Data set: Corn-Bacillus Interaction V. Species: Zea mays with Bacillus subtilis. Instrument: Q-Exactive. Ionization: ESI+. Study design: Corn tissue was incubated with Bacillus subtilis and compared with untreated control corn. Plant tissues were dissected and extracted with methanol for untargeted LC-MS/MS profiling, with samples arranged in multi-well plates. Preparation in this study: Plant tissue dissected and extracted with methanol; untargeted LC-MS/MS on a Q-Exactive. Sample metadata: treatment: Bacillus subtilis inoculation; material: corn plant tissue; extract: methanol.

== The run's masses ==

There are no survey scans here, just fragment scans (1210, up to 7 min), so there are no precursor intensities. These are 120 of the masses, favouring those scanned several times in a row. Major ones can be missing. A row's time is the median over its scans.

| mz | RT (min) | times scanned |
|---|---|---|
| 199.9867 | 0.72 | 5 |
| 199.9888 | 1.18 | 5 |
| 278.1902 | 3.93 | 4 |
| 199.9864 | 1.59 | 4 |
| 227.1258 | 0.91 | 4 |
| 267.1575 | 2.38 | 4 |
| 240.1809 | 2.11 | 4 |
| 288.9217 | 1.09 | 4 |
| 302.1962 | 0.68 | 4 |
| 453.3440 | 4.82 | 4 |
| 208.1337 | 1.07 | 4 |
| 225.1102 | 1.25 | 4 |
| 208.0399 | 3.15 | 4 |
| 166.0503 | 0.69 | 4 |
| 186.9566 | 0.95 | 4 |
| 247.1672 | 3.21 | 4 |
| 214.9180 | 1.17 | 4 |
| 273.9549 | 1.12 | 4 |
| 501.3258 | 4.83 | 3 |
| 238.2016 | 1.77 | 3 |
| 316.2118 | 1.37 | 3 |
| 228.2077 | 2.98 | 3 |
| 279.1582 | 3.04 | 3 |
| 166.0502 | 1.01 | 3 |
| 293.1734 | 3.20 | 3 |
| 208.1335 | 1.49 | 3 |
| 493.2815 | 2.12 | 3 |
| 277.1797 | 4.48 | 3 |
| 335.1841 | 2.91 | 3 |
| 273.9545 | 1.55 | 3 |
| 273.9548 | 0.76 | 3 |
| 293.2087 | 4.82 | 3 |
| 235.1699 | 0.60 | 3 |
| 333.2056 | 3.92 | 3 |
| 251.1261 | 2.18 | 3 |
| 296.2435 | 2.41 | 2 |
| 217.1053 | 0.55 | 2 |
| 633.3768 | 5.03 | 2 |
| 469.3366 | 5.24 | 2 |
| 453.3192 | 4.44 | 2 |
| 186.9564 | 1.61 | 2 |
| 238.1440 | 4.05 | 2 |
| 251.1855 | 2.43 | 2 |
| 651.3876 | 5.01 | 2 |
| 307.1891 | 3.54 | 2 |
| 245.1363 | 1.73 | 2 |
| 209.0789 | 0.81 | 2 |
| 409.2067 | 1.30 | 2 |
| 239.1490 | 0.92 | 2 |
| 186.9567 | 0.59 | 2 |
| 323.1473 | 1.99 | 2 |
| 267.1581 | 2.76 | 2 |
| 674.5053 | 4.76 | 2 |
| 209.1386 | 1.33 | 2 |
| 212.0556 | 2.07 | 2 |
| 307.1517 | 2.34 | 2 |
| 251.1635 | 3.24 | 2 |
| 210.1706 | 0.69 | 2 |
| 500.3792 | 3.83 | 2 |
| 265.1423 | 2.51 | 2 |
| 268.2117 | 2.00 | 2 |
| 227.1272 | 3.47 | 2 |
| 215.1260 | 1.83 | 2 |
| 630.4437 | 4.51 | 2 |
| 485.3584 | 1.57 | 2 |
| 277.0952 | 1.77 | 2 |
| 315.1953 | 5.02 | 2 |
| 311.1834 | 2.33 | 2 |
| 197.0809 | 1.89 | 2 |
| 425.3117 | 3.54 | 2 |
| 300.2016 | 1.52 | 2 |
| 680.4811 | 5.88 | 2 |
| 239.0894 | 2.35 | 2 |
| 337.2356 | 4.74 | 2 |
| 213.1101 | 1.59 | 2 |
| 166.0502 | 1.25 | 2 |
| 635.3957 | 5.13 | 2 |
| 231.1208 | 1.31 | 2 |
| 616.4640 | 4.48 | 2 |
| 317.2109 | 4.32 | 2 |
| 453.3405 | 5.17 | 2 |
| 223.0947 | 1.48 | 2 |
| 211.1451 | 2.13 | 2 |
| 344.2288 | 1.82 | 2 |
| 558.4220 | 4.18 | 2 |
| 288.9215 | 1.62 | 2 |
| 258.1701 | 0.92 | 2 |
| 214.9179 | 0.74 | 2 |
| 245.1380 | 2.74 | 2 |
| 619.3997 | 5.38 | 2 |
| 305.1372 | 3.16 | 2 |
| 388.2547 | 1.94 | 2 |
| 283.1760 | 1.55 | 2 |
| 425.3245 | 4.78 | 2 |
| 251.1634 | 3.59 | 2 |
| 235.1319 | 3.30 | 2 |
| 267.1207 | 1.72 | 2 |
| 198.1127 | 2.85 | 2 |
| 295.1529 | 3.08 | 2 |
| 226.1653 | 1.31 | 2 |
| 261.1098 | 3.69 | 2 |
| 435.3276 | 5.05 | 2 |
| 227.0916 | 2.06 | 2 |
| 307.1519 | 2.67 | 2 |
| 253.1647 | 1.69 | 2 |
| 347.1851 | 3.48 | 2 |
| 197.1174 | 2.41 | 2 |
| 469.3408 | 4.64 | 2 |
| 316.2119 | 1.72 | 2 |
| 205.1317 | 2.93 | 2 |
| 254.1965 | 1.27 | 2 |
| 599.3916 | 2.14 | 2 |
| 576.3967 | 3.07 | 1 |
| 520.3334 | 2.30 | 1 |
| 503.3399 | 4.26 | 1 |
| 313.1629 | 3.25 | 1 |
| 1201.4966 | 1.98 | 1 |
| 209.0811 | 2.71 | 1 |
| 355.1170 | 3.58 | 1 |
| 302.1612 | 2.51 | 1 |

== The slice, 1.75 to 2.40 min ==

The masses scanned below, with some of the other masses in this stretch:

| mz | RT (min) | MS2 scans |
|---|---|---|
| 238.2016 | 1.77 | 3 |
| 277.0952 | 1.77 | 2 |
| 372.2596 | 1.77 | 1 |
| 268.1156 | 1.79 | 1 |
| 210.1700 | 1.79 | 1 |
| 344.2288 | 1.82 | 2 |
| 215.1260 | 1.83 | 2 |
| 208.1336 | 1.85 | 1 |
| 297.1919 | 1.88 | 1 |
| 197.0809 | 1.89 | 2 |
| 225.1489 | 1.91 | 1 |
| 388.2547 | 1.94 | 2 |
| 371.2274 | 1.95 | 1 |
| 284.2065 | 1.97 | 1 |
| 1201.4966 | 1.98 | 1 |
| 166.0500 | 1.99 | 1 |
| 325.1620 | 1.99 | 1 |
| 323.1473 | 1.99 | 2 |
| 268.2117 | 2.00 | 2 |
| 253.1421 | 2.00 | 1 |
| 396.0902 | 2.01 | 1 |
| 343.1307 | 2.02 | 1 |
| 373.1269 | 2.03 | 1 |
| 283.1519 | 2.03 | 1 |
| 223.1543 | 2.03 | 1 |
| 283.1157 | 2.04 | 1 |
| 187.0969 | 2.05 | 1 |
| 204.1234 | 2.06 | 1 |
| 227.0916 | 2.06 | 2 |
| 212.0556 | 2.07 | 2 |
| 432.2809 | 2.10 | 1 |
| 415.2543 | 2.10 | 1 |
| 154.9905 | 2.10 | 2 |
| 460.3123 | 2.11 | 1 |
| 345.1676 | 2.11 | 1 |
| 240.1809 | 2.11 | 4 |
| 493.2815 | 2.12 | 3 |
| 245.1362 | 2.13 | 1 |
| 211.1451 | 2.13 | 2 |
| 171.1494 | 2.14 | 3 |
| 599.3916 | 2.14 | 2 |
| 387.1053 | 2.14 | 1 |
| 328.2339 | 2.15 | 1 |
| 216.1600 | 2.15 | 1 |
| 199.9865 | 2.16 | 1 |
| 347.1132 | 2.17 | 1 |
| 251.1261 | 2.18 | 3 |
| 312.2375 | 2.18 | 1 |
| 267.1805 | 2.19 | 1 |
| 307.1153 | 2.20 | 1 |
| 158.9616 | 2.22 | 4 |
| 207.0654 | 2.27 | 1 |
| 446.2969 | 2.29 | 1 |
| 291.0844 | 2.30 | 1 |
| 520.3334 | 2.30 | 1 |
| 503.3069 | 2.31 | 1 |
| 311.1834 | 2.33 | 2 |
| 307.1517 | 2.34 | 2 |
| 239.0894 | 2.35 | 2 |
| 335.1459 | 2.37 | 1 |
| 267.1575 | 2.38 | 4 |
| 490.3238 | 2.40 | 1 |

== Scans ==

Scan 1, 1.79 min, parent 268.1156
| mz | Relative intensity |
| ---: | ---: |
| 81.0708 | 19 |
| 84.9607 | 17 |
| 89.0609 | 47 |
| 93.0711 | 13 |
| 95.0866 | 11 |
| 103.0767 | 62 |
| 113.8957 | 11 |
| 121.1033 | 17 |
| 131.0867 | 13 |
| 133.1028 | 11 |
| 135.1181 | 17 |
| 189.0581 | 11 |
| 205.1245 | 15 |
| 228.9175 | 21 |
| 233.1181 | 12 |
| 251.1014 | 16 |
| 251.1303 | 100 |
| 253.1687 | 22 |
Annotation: Low-mass fragments fit 81.0708 C6H9+.

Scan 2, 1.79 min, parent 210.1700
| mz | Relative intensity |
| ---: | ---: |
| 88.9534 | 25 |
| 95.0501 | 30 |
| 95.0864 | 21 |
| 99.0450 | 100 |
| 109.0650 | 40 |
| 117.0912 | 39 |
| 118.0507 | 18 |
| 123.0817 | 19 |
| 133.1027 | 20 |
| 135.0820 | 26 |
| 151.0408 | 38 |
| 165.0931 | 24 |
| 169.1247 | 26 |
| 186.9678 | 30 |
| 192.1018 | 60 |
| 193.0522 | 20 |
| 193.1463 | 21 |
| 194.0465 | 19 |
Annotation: Tentative composition C9H24NO4+. Another ion of the same compound would help confirm this. Much of the strong signal is not assigned to this ion.

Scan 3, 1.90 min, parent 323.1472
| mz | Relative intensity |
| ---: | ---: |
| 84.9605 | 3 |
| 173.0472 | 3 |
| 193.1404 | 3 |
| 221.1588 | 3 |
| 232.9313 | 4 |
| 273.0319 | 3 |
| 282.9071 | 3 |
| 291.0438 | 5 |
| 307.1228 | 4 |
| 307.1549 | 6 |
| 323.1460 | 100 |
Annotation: Tentative composition C15H24NaO6+. A better scan would help confirm this.

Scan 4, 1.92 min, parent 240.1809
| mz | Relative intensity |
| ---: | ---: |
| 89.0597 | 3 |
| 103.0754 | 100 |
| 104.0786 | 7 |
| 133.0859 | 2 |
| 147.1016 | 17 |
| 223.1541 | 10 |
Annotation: Tetraglyme, COCCOCCOCCOCCOC; C10H22O5, [M+NH4]+. No standard was run. Likely class: Organooxygen compounds.
Structure candidates for C10H22O5 [M+NH4]+, most likely first: Tetraglyme, COCCOCCOCCOCCOC 0.97 | something else 0.03
Peak assignments: m/z 223.1541 C10H23O5+ | m/z 147.1016 C7H15O3+ (piece *CCOCCOCCOC) | m/z 103.0754 C5H11O2+ (piece *CCOCCOC)

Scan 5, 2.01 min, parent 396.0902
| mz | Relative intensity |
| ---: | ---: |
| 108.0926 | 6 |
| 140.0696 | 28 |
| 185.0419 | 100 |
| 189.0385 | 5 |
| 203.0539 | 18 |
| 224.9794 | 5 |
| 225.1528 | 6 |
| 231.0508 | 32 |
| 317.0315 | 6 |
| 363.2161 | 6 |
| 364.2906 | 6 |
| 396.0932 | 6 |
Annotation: Tentatively DIMBOA + O-Hex, COc1ccc2c(c1)OC(OC1OC(CO)C(O)C(O)C1O)C(=O)N2O or a related isomer (C15H19NO10, [M+Na]+). A better scan would help confirm this.
Peak assignments: m/z 396.0932 C15H19NNaO10+ precursor | m/z 231.0508 C9H11O7+ | m/z 203.0539 C8H11O6+ | m/z 189.0385 C7H9O6+ | m/z 185.0419 C6H10NaO5+

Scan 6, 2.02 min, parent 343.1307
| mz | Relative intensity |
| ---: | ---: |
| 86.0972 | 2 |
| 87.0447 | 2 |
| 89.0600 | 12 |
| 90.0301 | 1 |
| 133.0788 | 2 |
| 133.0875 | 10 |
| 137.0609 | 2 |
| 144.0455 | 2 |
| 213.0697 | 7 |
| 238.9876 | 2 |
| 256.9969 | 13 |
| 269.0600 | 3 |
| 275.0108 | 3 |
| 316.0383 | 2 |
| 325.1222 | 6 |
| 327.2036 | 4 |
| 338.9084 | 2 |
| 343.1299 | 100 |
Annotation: Low-mass fragments fit 89.0600 C4H9O2+, 87.0447 C4H7O2+, 86.0972 C5H12N+.

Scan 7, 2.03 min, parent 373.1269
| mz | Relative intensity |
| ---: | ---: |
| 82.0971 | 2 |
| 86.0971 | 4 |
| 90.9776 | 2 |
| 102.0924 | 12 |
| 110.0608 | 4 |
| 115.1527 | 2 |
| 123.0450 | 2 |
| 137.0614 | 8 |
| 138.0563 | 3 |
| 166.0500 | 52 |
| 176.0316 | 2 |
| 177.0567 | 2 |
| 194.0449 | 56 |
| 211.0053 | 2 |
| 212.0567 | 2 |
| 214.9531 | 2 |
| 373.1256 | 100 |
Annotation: Low-mass fragments fit 110.0608 C6H8NO+, 86.0971 C5H12N+.

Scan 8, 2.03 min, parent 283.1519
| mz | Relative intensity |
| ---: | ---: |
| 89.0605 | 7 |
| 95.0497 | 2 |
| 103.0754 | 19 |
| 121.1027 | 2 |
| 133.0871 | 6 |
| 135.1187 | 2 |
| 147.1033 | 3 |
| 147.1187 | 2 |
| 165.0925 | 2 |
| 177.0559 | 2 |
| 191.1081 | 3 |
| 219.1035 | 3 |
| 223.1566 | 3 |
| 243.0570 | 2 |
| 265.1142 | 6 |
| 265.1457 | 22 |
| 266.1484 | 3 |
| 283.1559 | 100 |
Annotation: Low-mass fragments fit 89.0605 C4H9O2+.

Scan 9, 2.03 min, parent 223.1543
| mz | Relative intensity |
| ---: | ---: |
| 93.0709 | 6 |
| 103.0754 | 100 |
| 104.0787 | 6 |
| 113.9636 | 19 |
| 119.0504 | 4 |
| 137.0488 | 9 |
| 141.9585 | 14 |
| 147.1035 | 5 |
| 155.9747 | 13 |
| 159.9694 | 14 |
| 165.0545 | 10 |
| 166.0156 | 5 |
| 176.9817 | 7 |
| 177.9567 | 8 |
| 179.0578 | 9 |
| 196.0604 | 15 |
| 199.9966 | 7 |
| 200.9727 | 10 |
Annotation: Comes out with scan 4, and together they fit one molecule, C10H22O5, as [M+NH4]+ there and [M+H]+ here. [M+H]+ of C10H22O5; probably Tetraglyme, COCCOCCOCCOCCOC or a near isomer.
Structure candidates for C10H22O5 [M+H]+, most likely first: Tetraglyme, COCCOCCOCCOCCOC 0.44 | something else 0.56
Peak assignments: m/z 103.0754 C5H11O2+ | m/z 93.0709 C7H9+

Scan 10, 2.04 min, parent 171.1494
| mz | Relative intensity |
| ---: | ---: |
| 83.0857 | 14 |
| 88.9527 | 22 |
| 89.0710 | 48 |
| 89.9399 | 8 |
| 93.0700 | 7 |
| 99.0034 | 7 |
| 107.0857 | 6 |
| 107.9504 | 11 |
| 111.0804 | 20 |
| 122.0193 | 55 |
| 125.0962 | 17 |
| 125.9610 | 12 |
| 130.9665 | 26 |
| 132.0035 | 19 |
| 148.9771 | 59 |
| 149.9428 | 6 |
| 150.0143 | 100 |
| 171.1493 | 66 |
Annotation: Tentative composition C9H19N2O+. This spectrum alone may not be enough to confirm it. Much of the strong signal is not assigned to this ion.

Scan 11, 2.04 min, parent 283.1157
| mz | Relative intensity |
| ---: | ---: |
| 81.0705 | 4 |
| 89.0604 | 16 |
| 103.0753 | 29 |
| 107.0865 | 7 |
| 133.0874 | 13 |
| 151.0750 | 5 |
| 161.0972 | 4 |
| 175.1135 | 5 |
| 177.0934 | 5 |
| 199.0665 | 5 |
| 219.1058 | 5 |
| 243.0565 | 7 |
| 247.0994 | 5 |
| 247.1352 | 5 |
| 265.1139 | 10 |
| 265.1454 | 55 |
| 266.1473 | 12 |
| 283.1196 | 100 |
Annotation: Low-mass fragments fit 89.0604 C4H9O2+, 81.0705 C6H9+.

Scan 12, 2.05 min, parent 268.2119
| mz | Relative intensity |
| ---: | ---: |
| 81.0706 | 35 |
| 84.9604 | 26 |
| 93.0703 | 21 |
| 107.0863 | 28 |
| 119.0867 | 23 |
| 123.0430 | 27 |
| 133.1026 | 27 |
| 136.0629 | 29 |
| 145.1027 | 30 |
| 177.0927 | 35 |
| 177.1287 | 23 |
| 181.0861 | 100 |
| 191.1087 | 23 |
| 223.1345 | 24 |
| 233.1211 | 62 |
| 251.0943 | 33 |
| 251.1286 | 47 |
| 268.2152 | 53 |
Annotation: Low-mass fragments fit 107.0863 C8H11+, 81.0706 C6H9+.

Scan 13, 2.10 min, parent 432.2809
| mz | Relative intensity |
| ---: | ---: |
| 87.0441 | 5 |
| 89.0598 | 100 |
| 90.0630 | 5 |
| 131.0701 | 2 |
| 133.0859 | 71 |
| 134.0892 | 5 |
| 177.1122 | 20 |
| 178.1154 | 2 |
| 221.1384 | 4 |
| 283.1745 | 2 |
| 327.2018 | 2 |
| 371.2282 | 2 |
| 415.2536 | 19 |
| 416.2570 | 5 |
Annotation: [M+NH4]+ of C18H38O10, probably Nonaethylene glycol, OCCOCCOCCOCCOCCOCCOCCOCCOCCO. Likely class: Organooxygen compounds.
Structure candidates for C18H38O10 [M+NH4]+, most likely first: Nonaethylene glycol, OCCOCCOCCOCCOCCOCCOCCOCCOCCO 0.88 | something else 0.12
Peak assignments: m/z 415.2536 C18H39O10+ | m/z 177.1122 C8H17O4+ (piece *CCOCCOCCOCCO) | m/z 133.0859 C6H13O3+ (piece *CCOCCOCCO) | m/z 89.0598 C4H9O2+ (piece *CCOCCO) | m/z 87.0441 C4H7O2+

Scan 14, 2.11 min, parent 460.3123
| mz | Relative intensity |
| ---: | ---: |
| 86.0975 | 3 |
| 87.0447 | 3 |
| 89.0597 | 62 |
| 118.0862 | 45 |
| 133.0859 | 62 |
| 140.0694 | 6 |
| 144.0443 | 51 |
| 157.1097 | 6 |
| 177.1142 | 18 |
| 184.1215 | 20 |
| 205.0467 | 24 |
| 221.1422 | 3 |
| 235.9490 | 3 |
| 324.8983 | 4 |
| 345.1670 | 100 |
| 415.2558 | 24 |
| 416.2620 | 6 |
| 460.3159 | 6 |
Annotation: Composition C20H46NO10+; not identified further. Likely class: Organooxygen compounds. A better scan would help confirm this.
Peak assignments: m/z 460.3159 C20H46NO10+ precursor | m/z 415.2558 C18H39O10+ | m/z 177.1142 C11H15NO+• | m/z 133.0859 C6H13O3+ | m/z 89.0597 C4H9O2+

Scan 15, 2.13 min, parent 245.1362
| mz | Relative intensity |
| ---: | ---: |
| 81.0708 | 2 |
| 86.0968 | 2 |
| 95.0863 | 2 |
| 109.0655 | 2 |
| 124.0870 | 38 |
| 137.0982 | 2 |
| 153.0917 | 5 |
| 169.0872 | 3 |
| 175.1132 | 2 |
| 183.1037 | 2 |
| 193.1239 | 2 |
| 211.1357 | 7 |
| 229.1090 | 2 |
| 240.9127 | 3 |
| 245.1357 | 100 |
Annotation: This mass peaks at the same time as that of scan 4, and the two masses fit one molecule, C10H22O5, as [M+NH4]+ there and [M+Na]+ here. The ion is then C10H22NaO5+.

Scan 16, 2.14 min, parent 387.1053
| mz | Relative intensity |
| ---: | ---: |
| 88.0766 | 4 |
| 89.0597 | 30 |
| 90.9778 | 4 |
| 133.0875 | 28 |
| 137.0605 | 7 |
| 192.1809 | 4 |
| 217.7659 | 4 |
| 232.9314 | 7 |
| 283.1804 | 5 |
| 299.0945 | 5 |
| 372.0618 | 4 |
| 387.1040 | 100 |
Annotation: Tentative composition C18H20NaO8+.

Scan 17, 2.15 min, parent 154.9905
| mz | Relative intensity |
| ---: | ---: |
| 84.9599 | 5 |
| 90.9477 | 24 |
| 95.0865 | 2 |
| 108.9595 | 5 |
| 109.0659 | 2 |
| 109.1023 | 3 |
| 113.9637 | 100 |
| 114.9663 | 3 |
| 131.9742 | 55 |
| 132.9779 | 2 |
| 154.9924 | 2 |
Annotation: Likely inorganic or metal-containing ion.

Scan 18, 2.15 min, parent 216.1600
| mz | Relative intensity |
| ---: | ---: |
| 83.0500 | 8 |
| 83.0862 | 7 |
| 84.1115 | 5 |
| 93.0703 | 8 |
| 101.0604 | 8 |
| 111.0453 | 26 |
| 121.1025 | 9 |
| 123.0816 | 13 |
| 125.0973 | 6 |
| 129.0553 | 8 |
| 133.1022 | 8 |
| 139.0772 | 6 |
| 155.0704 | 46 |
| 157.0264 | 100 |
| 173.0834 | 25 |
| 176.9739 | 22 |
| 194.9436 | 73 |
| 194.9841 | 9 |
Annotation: Tentative composition C11H22NO3+. A better scan would help confirm this. Much of the strong signal is not assigned to this ion.

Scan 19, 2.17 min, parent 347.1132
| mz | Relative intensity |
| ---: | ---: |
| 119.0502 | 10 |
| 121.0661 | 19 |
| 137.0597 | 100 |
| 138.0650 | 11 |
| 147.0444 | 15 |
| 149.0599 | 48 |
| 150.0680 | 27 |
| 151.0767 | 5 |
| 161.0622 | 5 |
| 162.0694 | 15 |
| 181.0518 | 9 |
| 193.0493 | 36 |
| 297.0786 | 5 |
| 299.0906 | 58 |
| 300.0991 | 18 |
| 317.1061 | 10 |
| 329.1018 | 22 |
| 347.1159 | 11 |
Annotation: Composition C18H19O7+; not identified further.
Structure candidates, most likely first: guaiacylglycerol-beta-vanillic acid ether, COc1cc(C(O)C(CO)Oc2ccc(C(=O)O)cc2OC)ccc1O as [M+H-H2O]+ 0.27 | COc1cc(C2Oc3cc(C=O)cc(OC)c3OC2CO)ccc1O as [M+H]+ 0.05 | COc1cc(C2Oc3c(OC)cc(C(=O)O)cc3C2CO)ccc1O as [M+H]+ 0.05 | something else 0.63
Peak assignments: m/z 347.1159 C18H19O7+ precursor | m/z 329.1018 C18H17O6+ | m/z 300.0991 C17H16O5+• | m/z 299.0906 C17H15O5+ | m/z 193.0493 C10H9O4+ | m/z 150.0680 C9H10O2+• | m/z 149.0599 C9H9O2+ | m/z 147.0444 C9H7O2+ | m/z 137.0597 C8H9O2+

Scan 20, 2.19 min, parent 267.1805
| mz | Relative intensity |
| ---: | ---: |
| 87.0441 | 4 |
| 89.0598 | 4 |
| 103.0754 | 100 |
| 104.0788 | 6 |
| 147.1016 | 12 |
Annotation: [M+H]+ of C12H26O6, probably 2,5,8,11,14,17-Hexaoxaoctadecane, COCCOCCOCCOCCOCCOC. Likely class: Organooxygen compounds.
Structure candidates for C12H26O6 [M+H]+, most likely first: 2,5,8,11,14,17-Hexaoxaoctadecane, COCCOCCOCCOCCOCCOC 0.73 | something else 0.27
Peak assignments: m/z 147.1016 C7H15O3+ (piece *CCOCCOCCOC) | m/z 103.0754 C5H11O2+ (piece *CCOCCOC) | m/z 87.0441 C4H7O2+

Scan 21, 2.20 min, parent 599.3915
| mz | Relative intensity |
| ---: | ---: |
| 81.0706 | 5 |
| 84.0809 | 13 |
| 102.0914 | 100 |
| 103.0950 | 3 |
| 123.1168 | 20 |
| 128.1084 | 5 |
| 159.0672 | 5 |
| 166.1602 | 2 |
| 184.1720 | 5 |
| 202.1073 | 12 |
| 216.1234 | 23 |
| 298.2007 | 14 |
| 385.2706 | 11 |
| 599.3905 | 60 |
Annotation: Candidate ion formulas, none certain: C31H55N2O9+, score 0.15. Low-mass fragments fit 123.1168 C9H15+, 84.0809 C5H10N+.

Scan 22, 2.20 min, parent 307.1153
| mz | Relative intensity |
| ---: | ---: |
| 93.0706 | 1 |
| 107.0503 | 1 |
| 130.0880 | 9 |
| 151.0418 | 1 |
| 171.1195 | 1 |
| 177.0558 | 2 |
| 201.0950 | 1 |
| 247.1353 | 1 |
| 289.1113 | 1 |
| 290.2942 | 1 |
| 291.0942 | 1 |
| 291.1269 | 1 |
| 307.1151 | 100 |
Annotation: Tentative composition C14H20NaO6+. A better scan would help confirm this.

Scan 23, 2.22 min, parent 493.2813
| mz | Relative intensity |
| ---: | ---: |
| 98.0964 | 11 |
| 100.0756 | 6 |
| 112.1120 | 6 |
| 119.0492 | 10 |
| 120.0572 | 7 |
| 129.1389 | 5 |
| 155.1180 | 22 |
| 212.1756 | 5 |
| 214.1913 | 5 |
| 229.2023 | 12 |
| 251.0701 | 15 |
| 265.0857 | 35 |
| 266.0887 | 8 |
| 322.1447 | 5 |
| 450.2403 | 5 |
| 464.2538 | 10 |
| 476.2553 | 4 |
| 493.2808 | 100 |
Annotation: Tentatively O=C1C2c3cc(ccc3OC2c2ccc(O)cc2)C2CC(O)=NCCCN1CCCCNCCCN2 or a related isomer (C28H36N4O4, [M+H]+). Likely class: 2-arylbenzofuran flavonoids.
Structure candidates for C28H36N4O4 [M+H]+, most likely first: O=C1C2c3cc(ccc3OC2c2ccc(O)cc2)C2CC(O)=NCCCN1CCCCNCCCN2 0.35 | O=C1CC2NCCCNCCCCN(CCCN1)C(=O)C=Cc1ccc(O)c(c1)Oc1ccc2cc1 0.12 | O=C1CC2NCCCNCCCCN(CCCN1)C(=O)C1c3c(cccc32)OC1c1ccc(O)cc1 0.11 | O=C1CC2NCCCCNCCCN(CCCN1)C(=O)C1c3cc2ccc3OC1c1ccc(O)cc1 0.06 | something else 0.36
Peak assignments: m/z 493.2808 C28H37N4O4+ precursor | m/z 476.2553 C28H34N3O4+ | m/z 464.2538 C27H34N3O4+ | m/z 450.2403 C26H32N3O4+ | m/z 322.1447 C20H20NO3+ | m/z 265.0857 C17H13O3+ | m/z 251.0701 C16H11O3+ | m/z 229.2023 C11H25N4O+ | m/z 214.1913 C11H24N3O+ | m/z 212.1756 C11H22N3O+ | m/z 155.1180 C8H15N2O+ | m/z 129.1389 C7H17N2+ | m/z 120.0572 C8H8O+• | m/z 119.0492 C8H7O+ | m/z 112.1120 C7H14N+ | m/z 100.0756 C5H10NO+ | m/z 98.0964 C6H12N+

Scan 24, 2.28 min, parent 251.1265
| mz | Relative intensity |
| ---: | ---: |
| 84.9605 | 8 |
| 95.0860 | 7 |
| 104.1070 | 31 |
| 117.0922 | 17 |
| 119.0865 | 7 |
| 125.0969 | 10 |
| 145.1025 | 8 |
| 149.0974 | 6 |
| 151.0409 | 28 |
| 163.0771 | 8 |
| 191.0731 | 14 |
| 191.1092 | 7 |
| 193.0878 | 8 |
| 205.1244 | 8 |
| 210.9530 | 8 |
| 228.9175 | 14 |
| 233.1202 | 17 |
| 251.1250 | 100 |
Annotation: Low-mass fragments fit 125.0969 C8H13O+, 104.1070 C5H14NO+, 95.0860 C7H11+.

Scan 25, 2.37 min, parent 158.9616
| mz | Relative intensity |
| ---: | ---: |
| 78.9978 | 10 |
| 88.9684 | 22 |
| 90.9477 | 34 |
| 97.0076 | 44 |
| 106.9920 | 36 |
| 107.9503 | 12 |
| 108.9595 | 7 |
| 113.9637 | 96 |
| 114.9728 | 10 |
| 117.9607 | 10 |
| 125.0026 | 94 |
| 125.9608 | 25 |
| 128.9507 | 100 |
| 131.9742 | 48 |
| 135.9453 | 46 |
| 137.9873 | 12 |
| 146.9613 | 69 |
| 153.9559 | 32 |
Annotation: Likely salt cluster ion.

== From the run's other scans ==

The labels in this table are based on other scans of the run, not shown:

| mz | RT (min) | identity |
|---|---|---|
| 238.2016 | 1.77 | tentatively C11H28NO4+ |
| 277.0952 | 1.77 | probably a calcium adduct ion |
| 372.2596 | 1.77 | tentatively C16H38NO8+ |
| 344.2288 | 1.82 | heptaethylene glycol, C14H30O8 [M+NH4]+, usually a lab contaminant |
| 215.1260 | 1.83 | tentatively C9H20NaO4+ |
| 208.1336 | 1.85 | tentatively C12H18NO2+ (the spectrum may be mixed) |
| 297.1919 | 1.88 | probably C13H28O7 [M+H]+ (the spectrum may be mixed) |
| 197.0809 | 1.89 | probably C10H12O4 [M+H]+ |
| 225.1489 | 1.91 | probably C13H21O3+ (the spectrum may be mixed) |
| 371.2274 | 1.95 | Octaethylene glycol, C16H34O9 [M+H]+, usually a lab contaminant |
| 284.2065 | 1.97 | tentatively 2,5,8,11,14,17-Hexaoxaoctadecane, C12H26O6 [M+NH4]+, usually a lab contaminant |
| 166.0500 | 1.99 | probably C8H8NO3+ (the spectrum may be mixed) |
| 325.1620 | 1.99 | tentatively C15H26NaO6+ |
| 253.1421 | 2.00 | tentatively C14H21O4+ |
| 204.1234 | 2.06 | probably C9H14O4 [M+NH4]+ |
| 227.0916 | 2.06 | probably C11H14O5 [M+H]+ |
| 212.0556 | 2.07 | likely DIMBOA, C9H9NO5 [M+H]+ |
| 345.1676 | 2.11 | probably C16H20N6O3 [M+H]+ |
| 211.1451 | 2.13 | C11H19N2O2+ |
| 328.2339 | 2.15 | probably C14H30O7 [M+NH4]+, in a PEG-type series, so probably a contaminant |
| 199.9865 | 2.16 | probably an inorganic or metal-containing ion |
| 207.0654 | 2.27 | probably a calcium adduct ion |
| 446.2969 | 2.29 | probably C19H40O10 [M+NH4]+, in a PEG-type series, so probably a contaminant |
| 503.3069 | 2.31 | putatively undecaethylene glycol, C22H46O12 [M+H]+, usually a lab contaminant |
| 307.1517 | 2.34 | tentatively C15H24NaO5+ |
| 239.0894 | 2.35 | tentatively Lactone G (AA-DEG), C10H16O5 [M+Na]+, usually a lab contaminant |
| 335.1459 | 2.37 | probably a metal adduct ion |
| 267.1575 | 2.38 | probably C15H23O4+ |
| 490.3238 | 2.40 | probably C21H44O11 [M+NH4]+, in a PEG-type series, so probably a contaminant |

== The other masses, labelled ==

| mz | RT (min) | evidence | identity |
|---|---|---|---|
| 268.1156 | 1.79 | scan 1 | not assigned |
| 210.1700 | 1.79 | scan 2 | tentatively C9H24NO4+ (the spectrum may be mixed) |
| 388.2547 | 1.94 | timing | probably [M+NH4]+ of the molecule that gives 371.2274 (Octaethylene glycol), usually a lab contaminant |
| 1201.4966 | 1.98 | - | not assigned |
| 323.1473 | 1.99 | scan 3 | tentatively C15H24NaO6+ |
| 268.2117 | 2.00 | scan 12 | not assigned |
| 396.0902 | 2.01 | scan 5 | tentatively DIMBOA + O-Hex or an isomer, C15H19NO10 [M+Na]+ |
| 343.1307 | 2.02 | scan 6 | not assigned |
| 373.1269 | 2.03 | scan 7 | not assigned |
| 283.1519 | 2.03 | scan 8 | not assigned |
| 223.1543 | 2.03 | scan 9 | likely Tetraglyme or an isomer, C10H22O5 [M+H]+, usually a lab contaminant |
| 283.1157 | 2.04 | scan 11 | not assigned |
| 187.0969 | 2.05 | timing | probably [M+H]+ of the molecule that gives 204.1234 (C9H14O4) |
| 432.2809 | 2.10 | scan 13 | likely Nonaethylene glycol, C18H38O10 [M+NH4]+, usually a lab contaminant |
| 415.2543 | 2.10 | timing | probably [M+H]+ of the molecule that gives 432.2809 (likely Nonaethylene glycol), usually a lab contaminant |
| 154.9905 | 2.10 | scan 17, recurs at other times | probably an inorganic or metal-containing ion (perhaps background, or a peak's tail) |
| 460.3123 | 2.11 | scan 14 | probably C20H46NO10+ |
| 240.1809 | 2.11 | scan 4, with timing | probably [M+NH4]+ of the molecule that gives 223.1543 (likely Tetraglyme or an isomer), usually a lab contaminant |
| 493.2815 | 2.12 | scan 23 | tentatively O=C1C2c3cc(ccc3OC2c2ccc(O)cc2)C2CC(O)=NCCCN1CCCCNCCCN2 or an isomer, C28H36N4O4 [M+H]+ |
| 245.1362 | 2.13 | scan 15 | tentatively C10H22NaO5+ |
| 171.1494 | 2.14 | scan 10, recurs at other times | tentatively C9H19N2O+ (the spectrum may be mixed) (perhaps background, or a peak's tail) |
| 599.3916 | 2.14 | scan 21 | not assigned |
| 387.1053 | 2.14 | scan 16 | tentatively C18H20NaO8+ |
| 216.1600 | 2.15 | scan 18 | tentatively C11H22NO3+ (the spectrum may be mixed) |
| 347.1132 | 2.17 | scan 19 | C18H19O7+ |
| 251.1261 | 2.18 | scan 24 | not assigned |
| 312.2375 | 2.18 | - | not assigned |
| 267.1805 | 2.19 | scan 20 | likely 2,5,8,11,14,17-Hexaoxaoctadecane, C12H26O6 [M+H]+, usually a lab contaminant |
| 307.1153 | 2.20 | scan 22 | tentatively C14H20NaO6+ |
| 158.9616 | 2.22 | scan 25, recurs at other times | probably a salt cluster ion (perhaps background, or a peak's tail) |
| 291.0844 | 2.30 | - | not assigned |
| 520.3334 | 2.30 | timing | probably [M+NH4]+ of the molecule that gives 503.3069 (putatively undecaethylene glycol), usually a lab contaminant |
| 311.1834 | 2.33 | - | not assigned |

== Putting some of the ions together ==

- At 1.95 min, 2 masses probably come from one molecule, Octaethylene glycol (C16H34O9), usually a lab contaminant: 371.2274 [M+H]+ and 388.2547 [M+NH4]+.
- At 2.03 min, 2 masses probably come from one molecule, likely Tetraglyme or an isomer (C10H22O5), usually a lab contaminant: 223.1543 [M+H]+ and 240.1809 [M+NH4]+.
- At 2.06 min, 2 masses probably come from one molecule, C9H14O4: 204.1234 [M+NH4]+ and 187.0969 [M+H]+.
- At 2.10 min, 2 masses probably come from one molecule, likely Nonaethylene glycol (C18H38O10), usually a lab contaminant: 432.2809 [M+NH4]+ and 415.2543 [M+H]+.
- At 2.31 min, 2 masses probably come from one molecule, putatively undecaethylene glycol (C22H46O12), usually a lab contaminant: 503.3069 [M+H]+ and 520.3334 [M+NH4]+.